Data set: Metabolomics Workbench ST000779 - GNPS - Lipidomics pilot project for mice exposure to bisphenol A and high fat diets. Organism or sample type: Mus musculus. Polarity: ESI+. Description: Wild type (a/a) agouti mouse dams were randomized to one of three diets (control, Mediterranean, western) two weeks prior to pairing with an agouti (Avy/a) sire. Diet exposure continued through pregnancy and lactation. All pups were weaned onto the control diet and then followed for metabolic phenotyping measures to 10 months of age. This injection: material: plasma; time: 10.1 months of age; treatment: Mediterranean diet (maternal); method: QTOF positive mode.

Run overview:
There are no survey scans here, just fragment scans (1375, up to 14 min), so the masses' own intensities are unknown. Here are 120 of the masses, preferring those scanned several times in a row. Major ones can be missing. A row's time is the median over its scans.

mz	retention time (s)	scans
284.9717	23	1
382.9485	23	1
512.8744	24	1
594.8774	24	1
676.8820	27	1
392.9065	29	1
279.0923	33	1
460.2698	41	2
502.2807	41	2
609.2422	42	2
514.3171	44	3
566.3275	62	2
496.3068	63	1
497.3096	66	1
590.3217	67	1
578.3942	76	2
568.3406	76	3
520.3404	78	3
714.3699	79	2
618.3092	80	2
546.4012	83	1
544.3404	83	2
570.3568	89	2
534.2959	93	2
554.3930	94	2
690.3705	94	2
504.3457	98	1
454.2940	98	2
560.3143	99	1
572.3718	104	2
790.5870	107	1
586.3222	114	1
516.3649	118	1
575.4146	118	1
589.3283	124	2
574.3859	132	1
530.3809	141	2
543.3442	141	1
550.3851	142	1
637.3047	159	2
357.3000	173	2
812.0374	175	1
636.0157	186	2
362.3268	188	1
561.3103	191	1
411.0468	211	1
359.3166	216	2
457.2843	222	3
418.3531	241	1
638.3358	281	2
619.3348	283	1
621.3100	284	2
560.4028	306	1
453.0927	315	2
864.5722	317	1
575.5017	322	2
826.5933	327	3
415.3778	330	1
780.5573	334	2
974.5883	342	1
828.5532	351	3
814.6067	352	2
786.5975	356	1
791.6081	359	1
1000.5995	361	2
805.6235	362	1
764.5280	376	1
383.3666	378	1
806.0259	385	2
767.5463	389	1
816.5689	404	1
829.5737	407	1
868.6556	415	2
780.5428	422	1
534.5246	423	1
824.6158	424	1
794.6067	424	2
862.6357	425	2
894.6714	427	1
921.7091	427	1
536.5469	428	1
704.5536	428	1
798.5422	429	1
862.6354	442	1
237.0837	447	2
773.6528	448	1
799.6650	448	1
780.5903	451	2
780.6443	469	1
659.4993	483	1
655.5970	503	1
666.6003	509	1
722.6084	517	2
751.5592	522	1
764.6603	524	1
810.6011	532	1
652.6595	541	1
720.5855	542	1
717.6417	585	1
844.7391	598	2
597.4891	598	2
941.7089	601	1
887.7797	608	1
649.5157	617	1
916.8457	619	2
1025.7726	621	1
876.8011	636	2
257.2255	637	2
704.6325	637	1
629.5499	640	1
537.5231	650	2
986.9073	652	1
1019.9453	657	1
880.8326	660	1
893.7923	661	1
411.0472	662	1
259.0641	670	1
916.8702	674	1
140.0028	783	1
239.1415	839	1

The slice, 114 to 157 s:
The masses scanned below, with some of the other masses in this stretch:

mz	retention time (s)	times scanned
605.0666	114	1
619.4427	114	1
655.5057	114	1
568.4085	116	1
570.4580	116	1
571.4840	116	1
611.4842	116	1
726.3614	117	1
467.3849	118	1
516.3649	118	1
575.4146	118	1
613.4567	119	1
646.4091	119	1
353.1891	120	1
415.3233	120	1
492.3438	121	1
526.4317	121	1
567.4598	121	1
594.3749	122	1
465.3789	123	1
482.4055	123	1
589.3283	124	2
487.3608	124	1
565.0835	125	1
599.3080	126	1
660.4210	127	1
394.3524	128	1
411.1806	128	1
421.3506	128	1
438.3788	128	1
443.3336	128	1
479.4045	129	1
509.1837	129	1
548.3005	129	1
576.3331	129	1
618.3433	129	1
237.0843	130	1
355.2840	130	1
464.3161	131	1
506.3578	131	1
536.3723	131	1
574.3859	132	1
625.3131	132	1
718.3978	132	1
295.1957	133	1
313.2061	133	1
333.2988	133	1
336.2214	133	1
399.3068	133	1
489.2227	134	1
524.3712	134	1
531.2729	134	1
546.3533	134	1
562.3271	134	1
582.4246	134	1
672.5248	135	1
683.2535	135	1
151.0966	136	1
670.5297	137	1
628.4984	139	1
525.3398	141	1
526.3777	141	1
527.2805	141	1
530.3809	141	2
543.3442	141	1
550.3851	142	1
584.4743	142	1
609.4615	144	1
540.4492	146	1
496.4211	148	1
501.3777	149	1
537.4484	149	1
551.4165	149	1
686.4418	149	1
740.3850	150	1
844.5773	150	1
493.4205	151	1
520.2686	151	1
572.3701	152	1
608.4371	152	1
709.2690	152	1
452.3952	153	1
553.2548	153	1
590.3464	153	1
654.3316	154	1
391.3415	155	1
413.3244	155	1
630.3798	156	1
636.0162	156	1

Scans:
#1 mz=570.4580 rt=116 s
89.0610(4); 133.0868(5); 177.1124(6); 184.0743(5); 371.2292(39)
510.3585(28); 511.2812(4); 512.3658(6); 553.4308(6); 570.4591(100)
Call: Likely formula C29H60O9 ([M+NH4]+, ion C29H64NO9+).
Chance of each structure for C29H60O9 [M+NH4]+: CCCCCCCCCCCC(C)OCCOCCOCCOCCOCCOCCOCCOCCO, p=23%; CCCCCCCCCCCCCOCCOCCOCCOCCOCCOCCOCCOCCO, p=6%; CCCCCCC(CCCCCC)OCCOCCOCCOCCOCCOCCOCCOCCO (in silico), p=3%; not listed, p=68%
Peak formulas, by exact mass: 133.0868 = C6H13O3+; 177.1124 = C8H17O4+; 371.2292 = C16H35O9+ loss of C13H29N; 553.4308 = C29H61O9+ loss of NH3; 570.4591 = C29H64NO9+ (precursor)

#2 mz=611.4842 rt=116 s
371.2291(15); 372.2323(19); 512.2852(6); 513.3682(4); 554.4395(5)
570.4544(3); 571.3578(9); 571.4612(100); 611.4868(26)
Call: Ion formula C31H67N2O9+; adduct and structure open. Another ion of the same compound would help confirm this.

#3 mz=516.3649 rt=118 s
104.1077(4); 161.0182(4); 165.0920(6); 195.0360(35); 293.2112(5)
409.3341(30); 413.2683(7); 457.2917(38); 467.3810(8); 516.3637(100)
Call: Precursor loses C3H9N to 457.2917. Fragments with one fitting formula: 104.1077 C5H14NO+.

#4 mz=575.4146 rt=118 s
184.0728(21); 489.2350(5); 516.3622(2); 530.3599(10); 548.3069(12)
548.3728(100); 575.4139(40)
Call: Appears at about the same time as scan 1, and together they fit one molecule, C29H60O9, as [M+NH4]+ there and [M+Na]+ here. The ion is then C29H60NaO9+.

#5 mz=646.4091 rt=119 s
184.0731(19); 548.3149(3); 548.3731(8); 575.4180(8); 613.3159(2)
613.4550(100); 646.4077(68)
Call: Ion formula probably C33H61NO9P+. Much of the strong signal is not assigned to this ion.

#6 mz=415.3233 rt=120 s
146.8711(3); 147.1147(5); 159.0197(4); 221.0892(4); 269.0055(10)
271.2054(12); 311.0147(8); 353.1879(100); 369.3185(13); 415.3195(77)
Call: Ion formula probably C27H43O3+. This scan alone may not settle the call.

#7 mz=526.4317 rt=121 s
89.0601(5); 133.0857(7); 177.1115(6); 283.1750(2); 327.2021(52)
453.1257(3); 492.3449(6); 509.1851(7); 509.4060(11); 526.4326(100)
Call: Likely formula C27H56O8 ([M+NH4]+, ion C27H60NO8+). Class: Organooxygen compounds.
Peak formulas, by exact mass: 327.2021 = C14H31O8+ loss of C13H29N; 509.4060 = C27H57O8+ loss of NH3; 526.4326 = C27H60NO8+ (precursor)

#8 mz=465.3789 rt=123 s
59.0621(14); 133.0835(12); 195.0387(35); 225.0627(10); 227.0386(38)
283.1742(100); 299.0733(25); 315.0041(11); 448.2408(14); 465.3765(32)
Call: Ion formula probably C25H53O7+.

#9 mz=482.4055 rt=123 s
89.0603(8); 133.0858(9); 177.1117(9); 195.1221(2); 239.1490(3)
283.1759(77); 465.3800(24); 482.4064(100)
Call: Likely formula C25H52O7 ([M+NH4]+, ion C25H56NO7+). Class: Organooxygen compounds.
Chance of each structure for C25H52O7 [M+NH4]+: CCCCCCCCCCCCCOCCOCCOCCOCCOCCOCCO, p=22%; CCCCCCCCCCCC(C)OCCOCCOCCOCCOCCOCCO (in silico), p=10%; not listed, p=68%
Peak formulas, by exact mass: 283.1759 = C12H27O7+ loss of C13H29N; 465.3800 = C25H53O7+ loss of NH3; 482.4064 = C25H56NO7+ (precursor)

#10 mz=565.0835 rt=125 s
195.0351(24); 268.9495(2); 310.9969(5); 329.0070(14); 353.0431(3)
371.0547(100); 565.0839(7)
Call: Formula candidates: C16H27N2O16P2+, score 0.09.

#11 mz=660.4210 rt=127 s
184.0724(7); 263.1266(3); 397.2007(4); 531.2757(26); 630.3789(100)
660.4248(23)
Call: Formula candidates: C34H63NO9P+, score 0.12.

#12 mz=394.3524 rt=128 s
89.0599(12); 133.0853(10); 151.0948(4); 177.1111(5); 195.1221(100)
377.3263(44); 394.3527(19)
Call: Likely formula C21H44O5 ([M+NH4]+, ion C21H48NO5+). Class: Organooxygen compounds.
Chance of each structure for C21H44O5 [M+NH4]+: 2-[2-[2-(2-tridecoxyethoxy)ethoxy]ethoxy]ethanol, CCCCCCCCCCCCCOCCOCCOCCOCCO, p=26%; 2-[2-[2-[2-(11-methyldodecoxy)ethoxy]ethoxy]ethoxy]ethanol, CC(C)CCCCCCCCCCOCCOCCOCCOCCO, p=3%; not listed, p=71%
Peak formulas, by exact mass: 195.1221 = C8H19O5+ loss of C13H29N; 377.3263 = C21H45O5+ loss of NH3; 394.3527 = C21H48NO5+ (precursor)

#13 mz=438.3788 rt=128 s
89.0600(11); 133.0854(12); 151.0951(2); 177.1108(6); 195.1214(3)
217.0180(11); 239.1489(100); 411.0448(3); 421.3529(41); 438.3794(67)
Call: Likely formula C23H48O6 ([M+NH4]+, ion C23H52NO6+). Class: Organooxygen compounds.
Chance of each structure for C23H48O6 [M+NH4]+: 2-[2-[2-[2-(2-tridecoxyethoxy)ethoxy]ethoxy]ethoxy]ethanol, CCCCCCCCCCCCCOCCOCCOCCOCCOCCO, p=20%; CCCCCCCCCCCC(C)OCCOCCOCCOCCOCCO (in silico), p=8%; CC(C)CC(C)CCCC(C)CCOCCOCCOCCOCCOCCO, p=3%; not listed, p=69%
Peak formulas, by exact mass: 239.1489 = C10H23O6+ loss of C13H29N; 421.3529 = C23H49O6+ loss of NH3; 438.3794 = C23H52NO6+ (precursor)

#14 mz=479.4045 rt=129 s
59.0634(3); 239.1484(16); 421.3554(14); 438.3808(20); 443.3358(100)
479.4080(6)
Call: Ion formula C25H55N2O6+; adduct and structure open. Another ion of the same compound would help confirm this. Much of the strong signal is not assigned to this ion.

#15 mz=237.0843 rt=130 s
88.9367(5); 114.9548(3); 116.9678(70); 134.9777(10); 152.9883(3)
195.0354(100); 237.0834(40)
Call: Probably not a sample metabolite as such: calcium adduct ion, CaC8H21O3S+.

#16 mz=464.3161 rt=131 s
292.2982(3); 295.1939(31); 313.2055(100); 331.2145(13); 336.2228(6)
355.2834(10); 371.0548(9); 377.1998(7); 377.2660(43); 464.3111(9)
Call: Ion formula C23H47NO6P+; adduct and structure open. Possibly formed in the source.

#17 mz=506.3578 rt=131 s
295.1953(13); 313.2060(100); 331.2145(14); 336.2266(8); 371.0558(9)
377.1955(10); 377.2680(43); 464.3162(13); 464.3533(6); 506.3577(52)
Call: Ion formula C26H53NO6P+; adduct and structure open. Possibly formed in the source.

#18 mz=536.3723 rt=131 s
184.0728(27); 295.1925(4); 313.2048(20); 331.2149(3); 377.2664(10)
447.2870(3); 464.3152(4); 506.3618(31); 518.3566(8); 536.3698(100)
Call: [M+H]+ of LPC 19:1, C27H54NO7P (rule-based lipid annotation). Double-bond position and branching are not determined.
Peak formulas, by exact mass: 184.0728 = C5H15NO4P+; 447.2870 = C23H44O6P+ loss of C4H11NO; 464.3152 = C23H47NO6P+ loss of C4H8O; 506.3618 = C26H53NO6P+ loss of CH2O; 536.3698 = C27H55NO7P+ (precursor)

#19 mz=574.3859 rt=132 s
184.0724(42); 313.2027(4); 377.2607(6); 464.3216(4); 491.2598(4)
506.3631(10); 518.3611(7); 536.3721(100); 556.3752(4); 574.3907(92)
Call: A weak lead: LPC 22:3, C30H56NO7P, [M+H]+.
Peak formulas, by exact mass: 184.0724 = C5H15NO4P+; 506.3631 = C26H53NO6P+ loss of C4H4O; 518.3611 = C27H53NO6P+ loss of C3H4O; 536.3721 = C27H55NO7P+ loss of C3H2; 574.3907 = C30H57NO7P+ (precursor)

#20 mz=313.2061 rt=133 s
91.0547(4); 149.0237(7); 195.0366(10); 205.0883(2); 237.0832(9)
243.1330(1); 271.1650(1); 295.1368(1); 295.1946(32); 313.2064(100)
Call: Ion formula probably C21H30P+. Possibly formed in the source.

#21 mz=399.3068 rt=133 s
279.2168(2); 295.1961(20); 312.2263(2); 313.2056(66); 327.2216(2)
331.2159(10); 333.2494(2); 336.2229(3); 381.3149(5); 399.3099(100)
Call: Ion formula probably C21H44NaO5+. Another ion of the same compound would help confirm this.

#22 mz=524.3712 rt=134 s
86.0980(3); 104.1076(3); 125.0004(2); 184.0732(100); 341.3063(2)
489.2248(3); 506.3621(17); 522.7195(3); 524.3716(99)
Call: Fragments are those of a lysophosphatidylcholine. Mass fits LPC 18:0, C26H54NO7P, as [M+H]+.
Peak formulas, by exact mass: 184.0732 = C5H15NO4P+; 506.3621 = C26H53NO6P+ loss of H2O; 524.3716 = C26H55NO7P+ (precursor)

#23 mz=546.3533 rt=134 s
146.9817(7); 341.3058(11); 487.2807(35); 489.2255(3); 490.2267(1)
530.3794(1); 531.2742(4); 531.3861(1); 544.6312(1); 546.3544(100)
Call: Appears at about the same time as scan 22, and the two masses fit one molecule, C26H54NO7P, as [M+H]+ there and [M+Na]+ here. Probably LPC 18:0, C26H54NO7P, as [M+Na]+.
Peak formulas, by exact mass: 146.9817 = C2H5NaO4P+; 341.3058 = C21H41O3+; 487.2807 = C23H45NaO7P+ loss of C3H9N; 546.3544 = C26H54NNaO7P+ (precursor)

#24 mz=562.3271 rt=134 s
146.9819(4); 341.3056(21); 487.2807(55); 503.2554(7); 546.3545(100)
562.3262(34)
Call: Comes out with scan 22, and the two masses fit one molecule, C26H54NO7P, as [M+H]+ there and [M+K]+ here. That would make the ion C26H54KNO7P+.

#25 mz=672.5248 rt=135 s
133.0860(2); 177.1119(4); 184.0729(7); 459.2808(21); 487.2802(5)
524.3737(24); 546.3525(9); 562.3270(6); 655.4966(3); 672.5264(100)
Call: Precursor loses NH3 to 655.4966.

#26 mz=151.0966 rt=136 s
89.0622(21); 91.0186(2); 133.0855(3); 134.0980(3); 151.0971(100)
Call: Likely formula C6H14O4 ([M+H]+, ion C6H15O4+).

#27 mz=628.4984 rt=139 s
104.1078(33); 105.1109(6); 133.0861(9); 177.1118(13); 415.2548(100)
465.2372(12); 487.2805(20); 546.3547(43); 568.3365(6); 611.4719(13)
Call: Precursor loses NH3 to 611.4719. Fragments with one fitting formula: 104.1078 C5H14NO+.

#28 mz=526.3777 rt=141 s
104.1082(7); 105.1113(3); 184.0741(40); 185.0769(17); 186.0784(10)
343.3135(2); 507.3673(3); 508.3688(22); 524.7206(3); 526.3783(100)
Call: Precursor loses H2O to 508.3688. Fragments with one fitting formula: 104.1082 C5H14NO+.

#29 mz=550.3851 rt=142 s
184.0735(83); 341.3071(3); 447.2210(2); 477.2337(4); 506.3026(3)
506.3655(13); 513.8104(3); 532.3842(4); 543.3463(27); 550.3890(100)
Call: lysophosphatidylcholine; LPC 20:1; C28H56NO7P; [M+H]+. Double-bond position and branching are not determined.
Peak formulas, by exact mass: 184.0735 = C5H15NO4P+; 550.3890 = C28H57NO7P+ (precursor)

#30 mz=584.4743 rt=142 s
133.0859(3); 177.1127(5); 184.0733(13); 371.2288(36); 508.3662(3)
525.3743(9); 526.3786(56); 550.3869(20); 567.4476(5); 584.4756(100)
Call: Ion formula C30H66NO9+; adduct and structure open.

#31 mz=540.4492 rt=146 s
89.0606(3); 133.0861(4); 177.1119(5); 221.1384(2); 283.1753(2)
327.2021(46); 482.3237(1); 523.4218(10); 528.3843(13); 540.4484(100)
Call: Likely formula C28H58O8 ([M+NH4]+, ion C28H62NO8+).
Chance of each structure for C28H58O8 [M+NH4]+: CCCCCCCCCCCCCCOCCOCCOCCOCCOCCOCCOCCO, p=26%; CCCCCCCCCCCCC(C)OCCOCCOCCOCCOCCOCCOCCO (in silico), p=6%; not listed, p=68%
Peak formulas, by exact mass: 283.1753 = C12H27O7+; 327.2021 = C14H31O8+; 523.4218 = C28H59O8+ loss of NH3; 540.4484 = C28H62NO8+ (precursor)

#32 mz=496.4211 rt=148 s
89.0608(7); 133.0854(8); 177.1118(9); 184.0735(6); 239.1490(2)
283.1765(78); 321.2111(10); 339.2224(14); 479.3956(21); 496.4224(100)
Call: Likely formula C26H54O7 ([M+NH4]+, ion C26H58NO7+). Class: Organooxygen compounds.
Peak formulas, by exact mass: 283.1765 = C12H27O7+; 479.3956 = C26H55O7+ loss of NH3; 496.4224 = C26H58NO7+ (precursor)

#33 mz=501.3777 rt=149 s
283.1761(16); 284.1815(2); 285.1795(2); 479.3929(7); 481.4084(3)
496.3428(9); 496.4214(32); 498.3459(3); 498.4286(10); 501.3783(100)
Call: Appears at about the same time as scan 32, and the two masses fit one molecule, C26H54O7, as [M+NH4]+ there and [M+Na]+ here. That would make the ion C26H54NaO7+.

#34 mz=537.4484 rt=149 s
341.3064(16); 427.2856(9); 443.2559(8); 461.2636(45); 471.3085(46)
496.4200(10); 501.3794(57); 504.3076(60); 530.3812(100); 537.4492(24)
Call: Ion formula C28H61N2O7+; adduct and structure open. Another ion of the same compound would help confirm this. Much of the strong signal is not assigned to this ion.

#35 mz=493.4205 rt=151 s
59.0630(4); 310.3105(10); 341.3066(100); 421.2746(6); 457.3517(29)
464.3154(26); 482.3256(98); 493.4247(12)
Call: Ion formula C26H57N2O6+; adduct and structure open. Another ion of the same compound would help confirm this. Much of the strong signal is not assigned to this ion.

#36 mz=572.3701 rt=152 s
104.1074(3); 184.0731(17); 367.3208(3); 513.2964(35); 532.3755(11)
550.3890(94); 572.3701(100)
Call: Ion formula C28H56NNaO7P+; adduct and structure open.

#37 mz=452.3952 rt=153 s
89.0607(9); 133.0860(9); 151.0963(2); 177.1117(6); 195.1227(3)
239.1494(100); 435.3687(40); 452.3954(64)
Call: Likely formula C24H50O6 ([M+NH4]+, ion C24H54NO6+). Class: Organooxygen compounds.
Chance of each structure for C24H50O6 [M+NH4]+: CCCCCCCCCCCCCCOCCOCCOCCOCCOCCO, p=43%; CCCCCCCCCCCCC(C)OCCOCCOCCOCCOCCO (in silico), p=5%; not listed, p=52%
Peak formulas, by exact mass: 239.1494 = C10H23O6+; 435.3687 = C24H51O6+ loss of NH3; 452.3954 = C24H54NO6+ (precursor)

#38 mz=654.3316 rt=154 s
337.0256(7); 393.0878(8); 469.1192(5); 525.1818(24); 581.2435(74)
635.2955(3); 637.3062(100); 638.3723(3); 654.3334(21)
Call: [M+NH4]+ of C33H50O8P2; best candidate, uncertain: CC(C)(C)c1ccc(OP2(=O)OCC3(CO2)COP(=O)(Oc2ccc(C(C)(C)C)cc2C(C)(C)C)OC3)c(C(C)(C)C)c1.
Chance of each structure for C33H50O8P2 [M+NH4]+: CC(C)(C)c1ccc(OP2(=O)OCC3(CO2)COP(=O)(Oc2ccc(C(C)(C)C)cc2C(C)(C)C)OC3)c(C(C)(C)C)c1, p=63%; not listed, p=37%
Peak formulas, by exact mass: 393.0878 = C15H23O8P2+; 469.1192 = C21H27O8P2+ loss of C12H27N; 525.1818 = C25H35O8P2+ loss of C8H19N; 581.2435 = C29H43O8P2+ loss of C4H11N; 637.3062 = C33H51O8P2+ loss of NH3; 654.3334 = C33H54NO8P2+ (precursor)

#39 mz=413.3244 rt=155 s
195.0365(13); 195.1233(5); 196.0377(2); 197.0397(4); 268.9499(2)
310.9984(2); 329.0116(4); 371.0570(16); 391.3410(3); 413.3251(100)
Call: Ion formula probably C22H46NaO5+. Another ion of the same compound would help confirm this.

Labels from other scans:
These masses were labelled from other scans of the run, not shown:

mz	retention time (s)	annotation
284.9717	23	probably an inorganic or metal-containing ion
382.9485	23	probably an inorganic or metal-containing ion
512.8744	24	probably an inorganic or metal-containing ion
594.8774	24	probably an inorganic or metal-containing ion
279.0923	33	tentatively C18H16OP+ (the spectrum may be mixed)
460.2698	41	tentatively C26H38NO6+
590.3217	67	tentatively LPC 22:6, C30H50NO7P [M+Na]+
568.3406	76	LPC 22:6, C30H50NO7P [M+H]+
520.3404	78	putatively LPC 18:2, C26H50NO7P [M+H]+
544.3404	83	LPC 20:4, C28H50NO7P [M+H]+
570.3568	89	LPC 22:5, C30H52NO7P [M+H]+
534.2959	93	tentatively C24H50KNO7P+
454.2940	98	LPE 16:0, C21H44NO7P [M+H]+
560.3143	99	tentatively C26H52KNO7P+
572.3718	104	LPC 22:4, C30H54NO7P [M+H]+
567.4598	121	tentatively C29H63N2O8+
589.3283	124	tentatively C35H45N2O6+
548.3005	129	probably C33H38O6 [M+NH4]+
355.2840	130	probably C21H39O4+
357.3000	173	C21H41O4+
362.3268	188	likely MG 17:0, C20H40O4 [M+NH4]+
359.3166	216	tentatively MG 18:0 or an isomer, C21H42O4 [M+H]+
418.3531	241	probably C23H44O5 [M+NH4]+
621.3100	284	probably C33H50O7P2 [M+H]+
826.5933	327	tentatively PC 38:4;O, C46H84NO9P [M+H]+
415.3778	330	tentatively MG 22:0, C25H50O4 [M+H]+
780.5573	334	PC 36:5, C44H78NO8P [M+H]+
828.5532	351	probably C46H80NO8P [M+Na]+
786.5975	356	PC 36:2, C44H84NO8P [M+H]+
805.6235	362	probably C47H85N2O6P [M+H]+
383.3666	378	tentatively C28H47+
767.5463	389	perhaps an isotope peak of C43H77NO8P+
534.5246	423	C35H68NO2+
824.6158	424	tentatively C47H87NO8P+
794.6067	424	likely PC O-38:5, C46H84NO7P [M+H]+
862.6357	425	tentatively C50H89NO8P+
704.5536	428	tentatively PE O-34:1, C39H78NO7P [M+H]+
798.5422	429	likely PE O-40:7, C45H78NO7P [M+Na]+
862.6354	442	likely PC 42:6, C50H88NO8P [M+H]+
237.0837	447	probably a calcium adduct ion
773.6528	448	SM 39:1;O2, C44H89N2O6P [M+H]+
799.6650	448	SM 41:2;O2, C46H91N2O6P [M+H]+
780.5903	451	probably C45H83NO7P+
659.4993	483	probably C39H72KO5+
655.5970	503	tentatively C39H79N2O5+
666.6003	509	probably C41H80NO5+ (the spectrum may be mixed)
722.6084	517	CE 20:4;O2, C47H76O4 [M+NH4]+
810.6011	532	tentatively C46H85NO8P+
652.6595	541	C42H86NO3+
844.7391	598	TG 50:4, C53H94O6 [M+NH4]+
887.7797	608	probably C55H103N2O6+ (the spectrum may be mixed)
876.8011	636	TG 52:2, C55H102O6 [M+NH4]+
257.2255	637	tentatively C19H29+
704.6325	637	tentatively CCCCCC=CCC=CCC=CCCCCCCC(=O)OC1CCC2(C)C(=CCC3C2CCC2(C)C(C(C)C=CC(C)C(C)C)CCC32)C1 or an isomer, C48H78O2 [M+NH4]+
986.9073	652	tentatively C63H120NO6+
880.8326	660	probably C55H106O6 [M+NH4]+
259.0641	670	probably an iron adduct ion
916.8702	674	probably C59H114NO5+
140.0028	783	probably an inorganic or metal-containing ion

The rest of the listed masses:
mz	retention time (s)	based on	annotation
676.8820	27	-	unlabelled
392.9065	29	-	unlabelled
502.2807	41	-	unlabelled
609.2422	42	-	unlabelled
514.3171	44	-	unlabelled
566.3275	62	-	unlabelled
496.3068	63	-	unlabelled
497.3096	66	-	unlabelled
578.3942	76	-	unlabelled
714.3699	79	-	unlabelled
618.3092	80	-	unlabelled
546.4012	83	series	probably a PEG-type polymer or detergent, in a series with steps of C2H4O
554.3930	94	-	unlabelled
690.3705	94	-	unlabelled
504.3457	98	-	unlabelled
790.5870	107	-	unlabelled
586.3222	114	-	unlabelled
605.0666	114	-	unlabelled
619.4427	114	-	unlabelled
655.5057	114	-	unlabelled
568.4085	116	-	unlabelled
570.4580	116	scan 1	probably C29H60O9 [M+NH4]+, in a PEG-type series, so probably a contaminant
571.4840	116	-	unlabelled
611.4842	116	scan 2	probably C31H67N2O9+
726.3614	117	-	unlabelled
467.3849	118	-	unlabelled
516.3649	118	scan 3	unlabelled
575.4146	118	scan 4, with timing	probably [M+Na]+ of the molecule that gives 570.4580 (C29H60O9), in a PEG-type series, so probably a contaminant
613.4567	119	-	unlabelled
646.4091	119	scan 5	tentatively C33H61NO9P+ (the spectrum may be mixed)
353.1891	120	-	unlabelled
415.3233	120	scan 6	tentatively C27H43O3+
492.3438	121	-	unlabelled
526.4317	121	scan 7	probably C27H56O8 [M+NH4]+, in a PEG-type series, so probably a contaminant
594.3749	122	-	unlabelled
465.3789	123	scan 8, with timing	probably [M+H]+ of the molecule that gives 482.4055 (C25H52O7), in a PEG-type series, so probably a contaminant
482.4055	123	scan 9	probably C25H52O7 [M+NH4]+, in a PEG-type series, so probably a contaminant
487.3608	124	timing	probably [M+Na]+ of the molecule that gives 482.4055 (C25H52O7), in a PEG-type series, so probably a contaminant
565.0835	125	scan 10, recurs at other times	unlabelled (perhaps background, or a peak's tail)
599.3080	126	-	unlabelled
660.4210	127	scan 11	unlabelled
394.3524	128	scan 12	probably C21H44O5 [M+NH4]+, in a PEG-type series, so probably a contaminant
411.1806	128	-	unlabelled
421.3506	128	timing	probably [M+H]+ of the molecule that gives 438.3788 (C23H48O6), in a PEG-type series, so probably a contaminant
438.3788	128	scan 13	probably C23H48O6 [M+NH4]+, in a PEG-type series, so probably a contaminant
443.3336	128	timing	probably [M+Na]+ of the molecule that gives 438.3788 (C23H48O6), in a PEG-type series, so probably a contaminant
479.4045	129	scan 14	probably C25H55N2O6+ (the spectrum may be mixed)
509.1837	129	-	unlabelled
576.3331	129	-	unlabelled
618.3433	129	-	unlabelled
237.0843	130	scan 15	probably a calcium adduct ion
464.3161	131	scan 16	probably C23H47NO6P+
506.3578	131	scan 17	probably C26H53NO6P+
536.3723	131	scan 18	LPC 19:1, C27H54NO7P [M+H]+
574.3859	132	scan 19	tentatively LPC 22:3, C30H56NO7P [M+H]+
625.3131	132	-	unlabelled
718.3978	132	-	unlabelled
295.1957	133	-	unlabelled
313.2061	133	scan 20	tentatively C21H30P+
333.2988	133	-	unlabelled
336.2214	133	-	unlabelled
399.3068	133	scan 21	tentatively C21H44NaO5+
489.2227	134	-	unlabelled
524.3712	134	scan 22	LPC 18:0, C26H54NO7P [M+H]+
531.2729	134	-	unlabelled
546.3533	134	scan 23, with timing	probably [M+Na]+ of the molecule that gives 524.3712 (LPC 18:0)
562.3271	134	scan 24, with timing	probably [M+K]+ of the molecule that gives 524.3712 (LPC 18:0)
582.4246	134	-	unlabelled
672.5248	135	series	probably a PEG-type polymer or detergent, in a series with steps of C2H4O
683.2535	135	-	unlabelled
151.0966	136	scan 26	probably C6H14O4 [M+H]+
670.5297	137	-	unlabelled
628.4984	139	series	probably a PEG-type polymer or detergent, in a series with steps of C2H4O
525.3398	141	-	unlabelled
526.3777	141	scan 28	unlabelled
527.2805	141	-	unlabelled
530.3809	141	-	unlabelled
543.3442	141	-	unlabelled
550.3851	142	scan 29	LPC 20:1, C28H56NO7P [M+H]+
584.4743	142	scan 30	probably C30H66NO9+, in a PEG-type series, so probably a contaminant
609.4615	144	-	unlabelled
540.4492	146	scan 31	probably C28H58O8 [M+NH4]+, in a PEG-type series, so probably a contaminant
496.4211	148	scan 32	probably C26H54O7 [M+NH4]+, in a PEG-type series, so probably a contaminant
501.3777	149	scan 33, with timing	probably [M+Na]+ of the molecule that gives 496.4211 (C26H54O7), in a PEG-type series, so probably a contaminant
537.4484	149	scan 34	probably C28H61N2O7+ (the spectrum may be mixed)
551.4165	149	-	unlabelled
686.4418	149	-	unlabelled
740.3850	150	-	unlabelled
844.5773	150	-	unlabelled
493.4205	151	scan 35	probably C26H57N2O6+ (the spectrum may be mixed)
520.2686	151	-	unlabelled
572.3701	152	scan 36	probably C28H56NNaO7P+
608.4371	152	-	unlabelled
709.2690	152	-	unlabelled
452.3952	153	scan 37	probably C24H50O6 [M+NH4]+, in a PEG-type series, so probably a contaminant
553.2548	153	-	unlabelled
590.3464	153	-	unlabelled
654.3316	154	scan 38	tentatively CC(C)(C)c1ccc(OP2(=O)OCC3(CO2)COP(=O)(Oc2ccc(C(C)(C)C)cc2C(C)(C)C)OC3)c(C(C)(C)C)c1, C33H50O8P2 [M+NH4]+, usually a lab contaminant
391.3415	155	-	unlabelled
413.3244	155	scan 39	tentatively C22H46NaO5+
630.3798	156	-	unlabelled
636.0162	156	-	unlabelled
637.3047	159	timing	probably [M+H]+ of the molecule that gives 654.3316 (C33H50O8P2), usually a lab contaminant
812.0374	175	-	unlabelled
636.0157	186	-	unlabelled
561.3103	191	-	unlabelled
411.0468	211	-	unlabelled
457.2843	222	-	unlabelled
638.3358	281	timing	probably [M+NH4]+ of the molecule that gives 621.3100 (C33H50O7P2)
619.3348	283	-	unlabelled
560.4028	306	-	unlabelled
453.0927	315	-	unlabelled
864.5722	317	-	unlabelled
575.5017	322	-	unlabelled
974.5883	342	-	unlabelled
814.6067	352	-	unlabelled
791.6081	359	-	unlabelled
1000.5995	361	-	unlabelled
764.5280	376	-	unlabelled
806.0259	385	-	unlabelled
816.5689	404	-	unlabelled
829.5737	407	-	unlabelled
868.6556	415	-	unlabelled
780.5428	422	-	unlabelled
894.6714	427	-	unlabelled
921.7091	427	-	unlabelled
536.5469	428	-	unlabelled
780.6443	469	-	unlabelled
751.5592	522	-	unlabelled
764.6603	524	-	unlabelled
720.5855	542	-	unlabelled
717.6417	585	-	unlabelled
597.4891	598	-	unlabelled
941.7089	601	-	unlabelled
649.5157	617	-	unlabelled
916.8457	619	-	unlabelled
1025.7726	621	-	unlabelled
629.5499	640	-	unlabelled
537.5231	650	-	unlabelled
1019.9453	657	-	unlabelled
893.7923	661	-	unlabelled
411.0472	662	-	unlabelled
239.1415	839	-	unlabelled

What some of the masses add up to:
- At 116 s, 2 masses probably come from one molecule, C29H60O9, in a PEG-type series, so probably a contaminant: 570.4580 [M+NH4]+ and 575.4146 [M+Na]+.
- At 123 s, 3 masses probably come from one molecule, C25H52O7, in a PEG-type series, so probably a contaminant: 482.4055 [M+NH4]+, 465.3789 [M+H]+ and 487.3608 [M+Na]+.
- At 128 s, 3 masses probably come from one molecule, C23H48O6, in a PEG-type series, so probably a contaminant: 438.3788 [M+NH4]+, 421.3506 [M+H]+ and 443.3336 [M+Na]+.
- At 134 s, 3 masses probably come from one molecule, LPC 18:0 (C26H54NO7P): 524.3712 [M+H]+, 546.3533 [M+Na]+ and 562.3271 [M+K]+.
- At 148 s, 2 masses probably come from one molecule, C26H54O7, in a PEG-type series, so probably a contaminant: 496.4211 [M+NH4]+ and 501.3777 [M+Na]+.
- At 154 s, 2 masses probably come from one molecule, tentatively CC(C)(C)c1ccc(OP2(=O)OCC3(CO2)COP(=O)(Oc2ccc(C(C)(C)C)cc2C(C)(C)C)OC3)c(C(C)(C)C)c1 (C33H50O8P2), usually a lab contaminant: 654.3316 [M+NH4]+ and 637.3047 [M+H]+.
- At 284 s, 2 masses probably come from one molecule, C33H50O7P2: 621.3100 [M+H]+ and 638.3358 [M+NH4]+.